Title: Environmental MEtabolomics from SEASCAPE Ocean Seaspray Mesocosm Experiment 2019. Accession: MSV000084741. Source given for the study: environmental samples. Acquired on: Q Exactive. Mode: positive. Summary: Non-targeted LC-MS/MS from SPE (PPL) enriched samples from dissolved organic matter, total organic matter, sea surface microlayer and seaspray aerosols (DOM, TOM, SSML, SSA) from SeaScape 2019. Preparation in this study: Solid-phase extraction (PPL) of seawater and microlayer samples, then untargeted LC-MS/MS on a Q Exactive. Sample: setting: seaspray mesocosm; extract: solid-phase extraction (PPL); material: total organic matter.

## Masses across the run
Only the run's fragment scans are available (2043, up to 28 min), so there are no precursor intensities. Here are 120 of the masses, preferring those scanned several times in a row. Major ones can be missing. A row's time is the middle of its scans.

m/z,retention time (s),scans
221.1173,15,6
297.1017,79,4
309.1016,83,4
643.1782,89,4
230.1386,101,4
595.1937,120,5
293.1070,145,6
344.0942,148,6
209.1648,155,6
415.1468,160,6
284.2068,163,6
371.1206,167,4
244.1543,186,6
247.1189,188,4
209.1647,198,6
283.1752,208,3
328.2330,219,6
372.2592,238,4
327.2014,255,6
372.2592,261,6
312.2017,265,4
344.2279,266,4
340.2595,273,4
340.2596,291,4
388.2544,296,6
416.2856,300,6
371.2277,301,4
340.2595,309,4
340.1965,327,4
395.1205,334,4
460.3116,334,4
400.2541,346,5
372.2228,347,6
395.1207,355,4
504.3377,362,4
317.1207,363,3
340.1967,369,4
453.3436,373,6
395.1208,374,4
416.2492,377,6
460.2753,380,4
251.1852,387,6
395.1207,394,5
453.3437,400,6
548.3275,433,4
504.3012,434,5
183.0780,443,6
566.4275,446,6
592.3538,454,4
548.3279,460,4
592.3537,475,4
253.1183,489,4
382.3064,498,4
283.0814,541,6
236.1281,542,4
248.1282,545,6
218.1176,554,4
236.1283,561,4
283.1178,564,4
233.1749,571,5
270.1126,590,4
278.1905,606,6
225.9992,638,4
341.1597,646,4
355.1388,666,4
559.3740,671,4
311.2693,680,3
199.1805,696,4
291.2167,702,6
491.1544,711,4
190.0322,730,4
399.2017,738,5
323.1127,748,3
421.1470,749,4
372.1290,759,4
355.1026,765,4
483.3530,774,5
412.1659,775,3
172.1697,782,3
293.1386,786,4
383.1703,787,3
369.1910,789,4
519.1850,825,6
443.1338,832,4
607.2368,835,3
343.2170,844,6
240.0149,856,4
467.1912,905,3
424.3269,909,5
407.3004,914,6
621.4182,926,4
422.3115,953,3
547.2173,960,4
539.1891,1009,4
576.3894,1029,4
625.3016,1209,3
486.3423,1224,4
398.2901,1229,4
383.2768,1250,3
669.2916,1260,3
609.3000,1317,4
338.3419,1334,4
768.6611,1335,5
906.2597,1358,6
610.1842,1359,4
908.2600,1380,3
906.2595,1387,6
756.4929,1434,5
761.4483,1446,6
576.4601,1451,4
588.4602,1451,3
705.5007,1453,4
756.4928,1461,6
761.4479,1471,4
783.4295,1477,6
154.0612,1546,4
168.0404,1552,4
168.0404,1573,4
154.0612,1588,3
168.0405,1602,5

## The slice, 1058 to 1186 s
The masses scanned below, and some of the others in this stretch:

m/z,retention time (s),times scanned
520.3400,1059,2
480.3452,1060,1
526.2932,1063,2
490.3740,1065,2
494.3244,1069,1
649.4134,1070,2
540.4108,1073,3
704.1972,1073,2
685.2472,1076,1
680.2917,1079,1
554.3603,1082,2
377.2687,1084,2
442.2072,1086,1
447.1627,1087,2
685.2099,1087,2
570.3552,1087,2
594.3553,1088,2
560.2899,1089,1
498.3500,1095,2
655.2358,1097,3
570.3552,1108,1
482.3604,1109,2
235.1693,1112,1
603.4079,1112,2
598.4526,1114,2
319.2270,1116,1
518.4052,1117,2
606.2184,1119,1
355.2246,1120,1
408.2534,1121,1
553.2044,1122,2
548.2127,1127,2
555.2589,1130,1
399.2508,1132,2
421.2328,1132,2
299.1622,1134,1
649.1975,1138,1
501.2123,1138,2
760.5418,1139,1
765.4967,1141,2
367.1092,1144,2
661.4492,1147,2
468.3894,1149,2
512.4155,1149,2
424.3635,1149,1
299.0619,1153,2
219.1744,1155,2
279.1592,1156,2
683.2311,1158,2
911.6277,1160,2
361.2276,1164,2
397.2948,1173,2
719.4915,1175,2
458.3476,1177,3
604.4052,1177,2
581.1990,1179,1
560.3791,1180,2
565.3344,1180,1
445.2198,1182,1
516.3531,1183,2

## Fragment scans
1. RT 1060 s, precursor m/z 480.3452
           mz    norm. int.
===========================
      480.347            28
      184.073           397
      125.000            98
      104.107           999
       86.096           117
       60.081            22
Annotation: The ion is C24H51NO6P+. Likely class: Glycerophospholipids.
Fragment ions:
- 86.096 = C5H12N+
- 104.107 = C5H14NO+
- 125.000 = C2H6O4P+
- 184.073 = C5H15NO4P+
- 480.347 = precursor

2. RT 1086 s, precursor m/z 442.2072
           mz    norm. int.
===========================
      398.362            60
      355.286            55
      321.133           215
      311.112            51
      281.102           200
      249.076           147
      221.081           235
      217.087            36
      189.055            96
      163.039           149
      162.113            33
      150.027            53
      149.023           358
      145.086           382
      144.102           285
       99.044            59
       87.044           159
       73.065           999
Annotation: The ion is C21H32NO9+.
Fragment ions:
- 73.065 = C4H9O+
- 87.044 = C4H7O2+
- 99.044 = C5H7O2+
- 145.086 = C7H13O3+
- 149.023 = C8H5O3+
- 163.039 = C9H7O3+
- 189.055 = C11H9O3+
- 221.081 = C12H13O4+
- 249.076 = C13H13O5+
- 281.102 = C14H17O6+
- 311.112 = C15H19O7+
- 321.133 = C17H21O6+

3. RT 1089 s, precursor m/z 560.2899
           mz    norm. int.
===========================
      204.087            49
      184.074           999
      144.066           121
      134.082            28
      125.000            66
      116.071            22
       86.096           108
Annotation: Small ions: 144.066 C6H10NO3+, 86.096 C5H12N+.

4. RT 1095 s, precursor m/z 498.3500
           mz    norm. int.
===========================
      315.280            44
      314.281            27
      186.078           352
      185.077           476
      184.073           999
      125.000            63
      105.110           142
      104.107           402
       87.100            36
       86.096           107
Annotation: Small ions: 104.107 C5H14NO+, 86.096 C5H12N+. Possible markers: 104.107 (choline).

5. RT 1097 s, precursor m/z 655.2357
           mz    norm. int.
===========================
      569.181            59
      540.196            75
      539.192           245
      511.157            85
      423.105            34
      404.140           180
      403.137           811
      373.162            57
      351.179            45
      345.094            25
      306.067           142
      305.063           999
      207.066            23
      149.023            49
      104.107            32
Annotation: Ion formula probably C32H40NaO13+.
Fragment ions:
- 149.023 = C8H5O3+
- 305.063 = C13H14NaO7+
- 351.179 = C19H27O6+
- 373.162 = C19H26NaO6+
- 403.137 = C19H24NaO8+
- 511.157 = C25H28NaO10+
- 539.192 = C29H31O10+

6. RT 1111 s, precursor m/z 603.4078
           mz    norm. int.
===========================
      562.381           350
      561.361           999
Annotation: Ion C30H60NaO10+, likely [M+Na]+ of C30H60O10; structure open. This ion alone may not settle the call.
Fragment ions:
- 561.361 = C27H54NaO10+

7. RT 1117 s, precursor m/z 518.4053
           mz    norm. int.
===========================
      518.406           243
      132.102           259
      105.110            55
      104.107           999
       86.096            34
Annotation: [M+H]+ of C28H55NO7; a weak lead is LDGCC 18:0, CCCCCCCCCCCCCCCCCC(=O)OCC(O)COC(OCC[N+](C)(C)C)C(=O)[O-] or something close to it.
Fragment ions:
- 104.107 = C5H14NO+
- 132.102 = C6H14NO2+
- 518.406 = precursor

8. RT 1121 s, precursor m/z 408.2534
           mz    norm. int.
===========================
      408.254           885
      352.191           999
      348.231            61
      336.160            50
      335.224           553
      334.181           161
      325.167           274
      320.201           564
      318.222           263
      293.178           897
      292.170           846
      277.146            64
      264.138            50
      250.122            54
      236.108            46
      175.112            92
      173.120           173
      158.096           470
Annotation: The ion is C26H34NO3+.
Fragment ions:
- 158.096 = C11H12N+
- 173.120 = C12H15N+•
- 175.112 = C12H15O+
- 236.108 = C16H14NO+
- 250.122 = C17H16NO+
- 264.138 = C18H18NO+
- 292.170 = C20H22NO+
- 293.178 = C20H23NO+•
- 318.222 = C23H28N+
- 320.201 = C22H26NO+
- 325.167 = C20H23NO3+•
- 335.224 = C23H29NO+•
- 336.160 = C21H22NO3+
- 348.231 = C24H30NO+
- 352.191 = C22H26NO3+
- 408.254 = precursor

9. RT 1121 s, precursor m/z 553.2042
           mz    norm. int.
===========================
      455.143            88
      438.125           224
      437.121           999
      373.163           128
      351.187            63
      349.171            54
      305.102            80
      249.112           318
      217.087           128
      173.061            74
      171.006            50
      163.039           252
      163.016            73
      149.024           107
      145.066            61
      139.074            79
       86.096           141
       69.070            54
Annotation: Small ions: 86.096 C5H12N+, 69.070 C5H9+.

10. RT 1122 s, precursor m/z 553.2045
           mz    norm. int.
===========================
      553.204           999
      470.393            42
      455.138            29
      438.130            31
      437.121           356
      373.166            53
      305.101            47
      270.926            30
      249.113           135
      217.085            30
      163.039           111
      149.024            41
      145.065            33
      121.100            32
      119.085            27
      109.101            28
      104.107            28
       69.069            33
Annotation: Ion C28H34NaO10+, likely [M+Na]+ of C28H34O10; structure open.
Fragment ions:
- 69.069 = C5H9+
- 109.101 = C8H13+
- 119.085 = C9H11+
- 121.100 = C9H13+
- 145.065 = C10H9O+
- 149.024 = C8H5O3+
- 163.039 = C9H7O3+
- 217.085 = C13H13O3+
- 249.113 = C14H17O4+
- 305.101 = C16H17O6+
- 437.121 = C22H22NaO8+
- 553.204 = precursor

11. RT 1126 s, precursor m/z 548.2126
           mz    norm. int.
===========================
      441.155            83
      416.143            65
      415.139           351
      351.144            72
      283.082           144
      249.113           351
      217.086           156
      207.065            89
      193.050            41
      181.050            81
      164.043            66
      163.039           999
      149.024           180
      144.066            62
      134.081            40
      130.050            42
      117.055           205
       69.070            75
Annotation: Ion C27H34NO11+, likely [M+NH4]+ of C27H30O11; structure open.
Fragment ions:
- 69.070 = C5H9+
- 117.055 = C5H9O3+
- 149.024 = C8H5O3+
- 163.039 = C9H7O3+
- 181.050 = C9H9O4+
- 193.050 = C10H9O4+
- 207.065 = C11H11O4+
- 217.086 = C13H13O3+
- 249.113 = C14H17O4+
- 283.082 = C13H15O7+
- 351.144 = C18H23O7+
- 415.139 = C22H23O8+
- 441.155 = C24H25O8+

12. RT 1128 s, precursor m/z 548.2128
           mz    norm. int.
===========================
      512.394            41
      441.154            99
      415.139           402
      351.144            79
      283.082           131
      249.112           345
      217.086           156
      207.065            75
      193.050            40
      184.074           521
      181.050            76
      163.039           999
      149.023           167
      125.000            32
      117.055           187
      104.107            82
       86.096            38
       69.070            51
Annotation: Small ions: 117.055 C5H9O3+, 104.107 C5H14NO+.

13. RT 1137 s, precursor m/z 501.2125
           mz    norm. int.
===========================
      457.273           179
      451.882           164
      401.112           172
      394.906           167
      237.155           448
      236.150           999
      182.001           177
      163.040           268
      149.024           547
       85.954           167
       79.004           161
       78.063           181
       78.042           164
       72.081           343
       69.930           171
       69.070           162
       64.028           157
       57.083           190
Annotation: Ion formula probably C27H33O9+. This scan alone may not settle the call.

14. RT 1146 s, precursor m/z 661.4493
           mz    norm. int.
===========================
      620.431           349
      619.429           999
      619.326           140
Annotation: The ion is C33H66NaO11+. This ion alone may not settle the call.

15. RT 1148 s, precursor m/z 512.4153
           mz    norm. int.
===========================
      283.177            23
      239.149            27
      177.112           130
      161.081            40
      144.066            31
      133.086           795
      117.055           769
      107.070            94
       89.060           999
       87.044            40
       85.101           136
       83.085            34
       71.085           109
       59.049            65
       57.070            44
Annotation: [M+NH4]+ of C26H54O8; a weak lead is Dodecylheptaglycol, CCCCCCCCCCCCOCCOCCOCCOCCOCCOCCOCCO or something close to it. Likely class: Organooxygen compounds.
Fragment ions:
- 57.070 = C4H9+
- 59.049 = C3H7O+
- 71.085 = C5H11+
- 85.101 = C6H13+
- 89.060 = C4H9O2+
- 107.070 = C4H11O3+
- 117.055 = C5H9O3+
- 133.086 = C6H13O3+
- 161.081 = C7H13O4+
- 177.112 = C8H17O4+

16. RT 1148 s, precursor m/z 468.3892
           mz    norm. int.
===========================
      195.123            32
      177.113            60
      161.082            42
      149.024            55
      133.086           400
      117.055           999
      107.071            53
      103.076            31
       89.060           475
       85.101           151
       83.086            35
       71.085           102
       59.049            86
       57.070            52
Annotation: Ion C24H54NO7+, likely [M+NH4]+ of C24H50O7; structure open.
Chance of each structure for C24H50O7 [M+NH4]+:
- Hexaethylene glycol monododecyl ether, CCCCCCCCCCCCOCCOCCOCCOCCOCCOCCO 34%
- CCCCCCCCCCC(C)OCCOCCOCCOCCOCCOCCO (in silico) 5%
- not listed 61%
Fragment ions:
- 57.070 = C4H9+
- 59.049 = C3H7O+
- 71.085 = C5H11+
- 85.101 = C6H13+
- 107.071 = C4H11O3+
- 117.055 = C5H9O3+
- 161.082 = C7H13O4+

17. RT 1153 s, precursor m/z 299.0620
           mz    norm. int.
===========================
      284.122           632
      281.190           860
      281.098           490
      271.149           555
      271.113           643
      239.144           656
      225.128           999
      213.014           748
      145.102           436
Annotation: Ion formula probably C9H15O11+. May be an in-source fragment.

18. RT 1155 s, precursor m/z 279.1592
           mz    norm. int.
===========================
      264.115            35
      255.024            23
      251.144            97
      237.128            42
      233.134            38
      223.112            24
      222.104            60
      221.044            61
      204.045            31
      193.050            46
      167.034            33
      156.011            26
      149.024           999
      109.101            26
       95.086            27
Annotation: Ion C16H23O4+, likely [M+H]+ of C16H22O4; structure open.
Fragment ions:
- 149.024 = C8H5O3+
- 193.050 = C10H9O4+

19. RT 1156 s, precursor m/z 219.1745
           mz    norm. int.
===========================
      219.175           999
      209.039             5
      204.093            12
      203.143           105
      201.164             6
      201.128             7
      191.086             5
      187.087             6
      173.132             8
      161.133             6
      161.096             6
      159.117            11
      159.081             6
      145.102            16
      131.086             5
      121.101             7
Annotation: The ion is C15H23O+.
Fragment ions:
- 121.101 = C9H13+
- 131.086 = C10H11+
- 145.102 = C11H13+
- 159.117 = C12H15+
- 161.096 = C11H13O+
- 161.133 = C12H17+
- 173.132 = C13H17+
- 201.164 = C15H21+
- 203.143 = C14H19O+
- 219.175 = precursor

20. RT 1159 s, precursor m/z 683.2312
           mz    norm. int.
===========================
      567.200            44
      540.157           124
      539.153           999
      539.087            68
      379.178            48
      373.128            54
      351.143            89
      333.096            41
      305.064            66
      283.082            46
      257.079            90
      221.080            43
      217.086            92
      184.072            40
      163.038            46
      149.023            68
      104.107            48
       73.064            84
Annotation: Ion C33H40NaO14+, likely [M+Na]+ of C33H40O14; structure open.
Fragment ions:
- 73.064 = C4H9O+
- 149.023 = C8H5O3+
- 163.038 = C9H7O3+
- 217.086 = C13H13O3+
- 221.080 = C12H13O4+
- 257.079 = C13H14NaO4+
- 333.096 = C17H17O7+
- 351.143 = C18H23O7+
- 373.128 = C20H21O7+

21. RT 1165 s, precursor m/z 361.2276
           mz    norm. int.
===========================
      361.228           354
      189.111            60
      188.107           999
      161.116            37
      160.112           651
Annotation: Ion C24H29N2O+, likely [M+H]+ of C24H28N2O; structure open.
Chance of each structure for C24H28N2O [M+H]+:
- CN1C(=CC2C(=O)C(C)(C)c3ccccc3N2C)C(C)(C)c2ccccc21 26%
- CN1C2=CC3(OC2C(C)(C)c2ccccc21)N(C)c1ccccc1C3(C)C 11%
- CN(C)c1ccc(C=C2CCCC(=Cc3ccc(N(C)C)cc3)C2=O)cc1 5%
- not listed 58%
Fragment ions:
- 160.112 = C11H14N+
- 188.107 = C12H14NO+
- 361.228 = precursor

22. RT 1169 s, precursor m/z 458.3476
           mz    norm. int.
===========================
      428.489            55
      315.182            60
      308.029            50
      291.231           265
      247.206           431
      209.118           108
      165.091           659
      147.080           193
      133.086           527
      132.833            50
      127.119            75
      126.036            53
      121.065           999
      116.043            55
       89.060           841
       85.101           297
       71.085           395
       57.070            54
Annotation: [M+NH4]+ of C25H44O6; a weak lead is CCCCCCCCCc1ccc(OCCOCCOCCOCCOCCO)cc1 or something close to it.
Chance of each structure for C25H44O6 [M+NH4]+:
- CCCCCCCCCc1ccc(OCCOCCOCCOCCOCCO)cc1 17%
- CCCCCCC(C)(C)c1ccc(OCCOCCOCCOCCOCCO)cc1 13%
- not listed 70%
Fragment ions:
- 57.070 = C4H9+
- 71.085 = C5H11+
- 85.101 = C6H13+
- 121.065 = C8H9O+
- 147.080 = C10H11O+
- 165.091 = C10H13O2+
- 247.206 = C17H27O+

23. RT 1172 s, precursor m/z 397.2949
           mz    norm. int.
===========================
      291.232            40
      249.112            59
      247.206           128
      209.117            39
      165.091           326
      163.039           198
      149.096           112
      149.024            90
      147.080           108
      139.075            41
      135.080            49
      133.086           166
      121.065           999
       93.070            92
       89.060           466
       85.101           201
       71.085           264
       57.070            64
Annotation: Ion C23H41O5+, likely [M+H]+ of C23H40O5; structure open.
Chance of each structure for C23H40O5 [M+H]+:
- CCCCCCC(C)(C)c1ccc(OCCOCCOCCOCCO)cc1 17%
- nonoxynol 4, CCCCCCCCCc1ccc(OCCOCCOCCOCCO)cc1 15%
- not listed 68%
Fragment ions:
- 57.070 = C4H9+
- 71.085 = C5H11+
- 85.101 = C6H13+
- 93.070 = C7H9+
- 121.065 = C8H9O+
- 135.080 = C9H11O+
- 139.075 = C8H11O2+
- 147.080 = C10H11O+
- 149.024 = C8H5O3+
- 149.096 = C10H13O+
- 163.039 = C9H7O3+
- 165.091 = C10H13O2+
- 247.206 = C17H27O+

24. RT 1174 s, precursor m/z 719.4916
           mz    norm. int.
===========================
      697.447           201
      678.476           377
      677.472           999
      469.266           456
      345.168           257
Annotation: Ion formula probably C36H72NaO12+. This ion alone may not settle the call.

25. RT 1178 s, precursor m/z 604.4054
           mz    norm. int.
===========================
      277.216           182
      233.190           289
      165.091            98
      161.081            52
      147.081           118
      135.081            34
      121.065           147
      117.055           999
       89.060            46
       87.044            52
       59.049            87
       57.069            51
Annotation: Ion C31H58NO10+, likely [M+NH4]+ of C31H54O10; structure open.
Chance of each structure for C31H54O10 [M+NH4]+:
- COC(=O)COCCOCCOCCOCCOCCOCCOCCOc1ccc(C(C)(C)CC(C)(C)C)cc1 (in silico) 17%
- CCCCCCCCc1ccc(OCCOCCOCCOCCOCCOCCOCCOCC(=O)OC)cc1 10%
- not listed 73%
Fragment ions:
- 57.069 = C4H9+
- 59.049 = C3H7O+
- 87.044 = C4H7O2+
- 89.060 = C4H9O2+
- 117.055 = C5H9O3+
- 121.065 = C8H9O+
- 147.081 = C10H11O+
- 161.081 = C7H13O4+
- 165.091 = C10H13O2+
- 233.190 = C16H25O+
- 277.216 = C18H29O2+

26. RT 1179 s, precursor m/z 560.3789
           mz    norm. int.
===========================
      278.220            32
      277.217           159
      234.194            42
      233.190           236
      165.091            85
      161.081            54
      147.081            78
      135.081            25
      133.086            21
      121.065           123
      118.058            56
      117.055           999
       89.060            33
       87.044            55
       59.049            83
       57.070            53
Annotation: Ion C29H54NO9+, likely [M+NH4]+ of C29H50O9; structure open.
Chance of each structure for C29H50O9 [M+NH4]+:
- COC(=O)COCCOCCOCCOCCOCCOCCOc1ccc(C(C)(C)CC(C)(C)C)cc1 (in silico) 22%
- CCCCCCCCc1ccc(OCCOCCOCCOCCOCCOCCOCC(=O)OC)cc1 4%
- not listed 74%
Fragment ions:
- 57.070 = C4H9+
- 59.049 = C3H7O+
- 87.044 = C4H7O2+
- 117.055 = C5H9O3+
- 121.065 = C8H9O+
- 147.081 = C10H11O+
- 161.081 = C7H13O4+
- 165.091 = C10H13O2+
- 233.190 = C16H25O+
- 277.217 = C18H29O2+

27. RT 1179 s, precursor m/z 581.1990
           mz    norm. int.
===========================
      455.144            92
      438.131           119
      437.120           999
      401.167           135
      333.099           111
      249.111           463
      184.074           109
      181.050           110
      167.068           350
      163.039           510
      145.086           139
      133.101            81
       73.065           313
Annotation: Small ions: 133.101 C10H13+, 73.065 C4H9O+.

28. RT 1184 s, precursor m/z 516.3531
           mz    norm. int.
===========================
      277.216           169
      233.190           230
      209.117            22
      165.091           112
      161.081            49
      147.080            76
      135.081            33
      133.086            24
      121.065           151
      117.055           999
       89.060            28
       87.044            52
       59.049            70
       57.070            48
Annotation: Ion C27H50NO8+, likely [M+NH4]+ of C27H46O8; structure open.
Chance of each structure for C27H46O8 [M+NH4]+:
- COC(=O)COCCOCCOCCOCCOCCOc1ccc(C(C)(C)CC(C)(C)C)cc1 (in silico) 23%
- not listed 77%
Fragment ions:
- 57.070 = C4H9+
- 59.049 = C3H7O+
- 87.044 = C4H7O2+
- 117.055 = C5H9O3+
- 121.065 = C8H9O+
- 147.080 = C10H11O+
- 161.081 = C7H13O4+
- 165.091 = C10H13O2+
- 233.190 = C16H25O+
- 277.216 = C18H29O2+

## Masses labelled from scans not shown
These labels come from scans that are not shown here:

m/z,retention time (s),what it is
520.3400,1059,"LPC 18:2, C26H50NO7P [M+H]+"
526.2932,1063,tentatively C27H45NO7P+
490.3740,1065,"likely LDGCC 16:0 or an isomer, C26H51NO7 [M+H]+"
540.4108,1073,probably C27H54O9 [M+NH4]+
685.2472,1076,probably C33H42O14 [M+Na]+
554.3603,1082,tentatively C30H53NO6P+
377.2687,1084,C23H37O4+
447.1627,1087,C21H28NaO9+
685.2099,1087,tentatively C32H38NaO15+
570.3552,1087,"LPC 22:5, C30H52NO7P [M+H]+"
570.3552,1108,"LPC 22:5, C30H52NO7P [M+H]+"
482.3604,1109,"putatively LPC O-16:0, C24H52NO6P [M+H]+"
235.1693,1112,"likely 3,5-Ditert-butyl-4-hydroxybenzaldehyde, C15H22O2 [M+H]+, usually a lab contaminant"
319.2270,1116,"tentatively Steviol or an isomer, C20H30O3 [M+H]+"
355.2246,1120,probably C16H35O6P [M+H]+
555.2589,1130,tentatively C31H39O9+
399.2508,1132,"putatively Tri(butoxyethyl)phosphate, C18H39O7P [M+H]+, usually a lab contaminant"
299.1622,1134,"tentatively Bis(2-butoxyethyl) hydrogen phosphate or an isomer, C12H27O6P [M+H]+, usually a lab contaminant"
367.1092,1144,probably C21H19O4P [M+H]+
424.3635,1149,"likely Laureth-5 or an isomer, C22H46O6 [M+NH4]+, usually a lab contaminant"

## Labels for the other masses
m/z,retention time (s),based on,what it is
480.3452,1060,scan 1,C24H51NO6P+
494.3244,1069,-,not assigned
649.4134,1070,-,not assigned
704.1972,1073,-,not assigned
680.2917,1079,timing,probably [M+NH4]+ of the molecule that gives 685.2472 (C33H42O14)
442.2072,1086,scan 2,C21H32NO9+
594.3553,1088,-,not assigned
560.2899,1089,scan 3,not assigned
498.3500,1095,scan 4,not assigned
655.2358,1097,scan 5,tentatively C32H40NaO13+
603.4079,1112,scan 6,probably C30H60O10 [M+Na]+
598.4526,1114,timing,probably [M+NH4]+ of the molecule that gives 603.4079 (C30H60O10)
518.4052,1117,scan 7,"tentatively LDGCC 18:0 or an isomer, C28H55NO7 [M+H]+"
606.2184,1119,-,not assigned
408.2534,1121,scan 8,C26H34NO3+
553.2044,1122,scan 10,probably C28H34O10 [M+Na]+
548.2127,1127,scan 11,probably C27H30O11 [M+NH4]+
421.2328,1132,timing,"probably [M+Na]+ of the molecule that gives 399.2508 (putatively Tri(butoxyethyl)phosphate), usually a lab contaminant"
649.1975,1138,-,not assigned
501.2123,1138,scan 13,tentatively C27H33O9+
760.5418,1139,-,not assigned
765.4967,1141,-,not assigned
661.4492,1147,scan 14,probably C33H66NaO11+
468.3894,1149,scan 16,probably C24H50O7 [M+NH4]+
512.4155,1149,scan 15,"tentatively Dodecylheptaglycol or an isomer, C26H54O8 [M+NH4]+, usually a lab contaminant"
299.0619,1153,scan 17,tentatively C9H15O11+
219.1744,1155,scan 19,C15H23O+
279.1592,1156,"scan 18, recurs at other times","probably C16H22O4 [M+H]+ (perhaps background, or a peak's tail)"
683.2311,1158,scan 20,probably C33H40O14 [M+Na]+
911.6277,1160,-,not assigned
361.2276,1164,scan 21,probably C24H28N2O [M+H]+
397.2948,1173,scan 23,probably C23H40O5 [M+H]+
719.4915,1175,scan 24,tentatively C36H72NaO12+
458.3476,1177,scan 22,"tentatively CCCCCCCCCc1ccc(OCCOCCOCCOCCOCCO)cc1 or an isomer, C25H44O6 [M+NH4]+, usually a lab contaminant"
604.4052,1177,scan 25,"probably C31H54O10 [M+NH4]+, in a PEG-type series, so probably a contaminant"
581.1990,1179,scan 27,not assigned
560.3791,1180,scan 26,"probably C29H50O9 [M+NH4]+, in a PEG-type series, so probably a contaminant"
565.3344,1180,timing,"probably [M+Na]+ of the molecule that gives 560.3791 (C29H50O9), in a PEG-type series, so probably a contaminant"
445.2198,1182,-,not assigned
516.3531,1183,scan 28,"probably C27H46O8 [M+NH4]+, in a PEG-type series, so probably a contaminant"

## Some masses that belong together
- At 1076 s, 2 masses probably come from one molecule, C33H42O14: 685.2472 [M+Na]+ and 680.2917 [M+NH4]+.
- At 1112 s, 2 masses probably come from one molecule, C30H60O10: 603.4079 [M+Na]+ and 598.4526 [M+NH4]+.
- At 1132 s, 2 masses probably come from one molecule, putatively Tri(butoxyethyl)phosphate (C18H39O7P), usually a lab contaminant: 399.2508 [M+H]+ and 421.2328 [M+Na]+.
- At 1180 s, 2 masses probably come from one molecule, C29H50O9, in a PEG-type series, so probably a contaminant: 560.3791 [M+NH4]+ and 565.3344 [M+Na]+.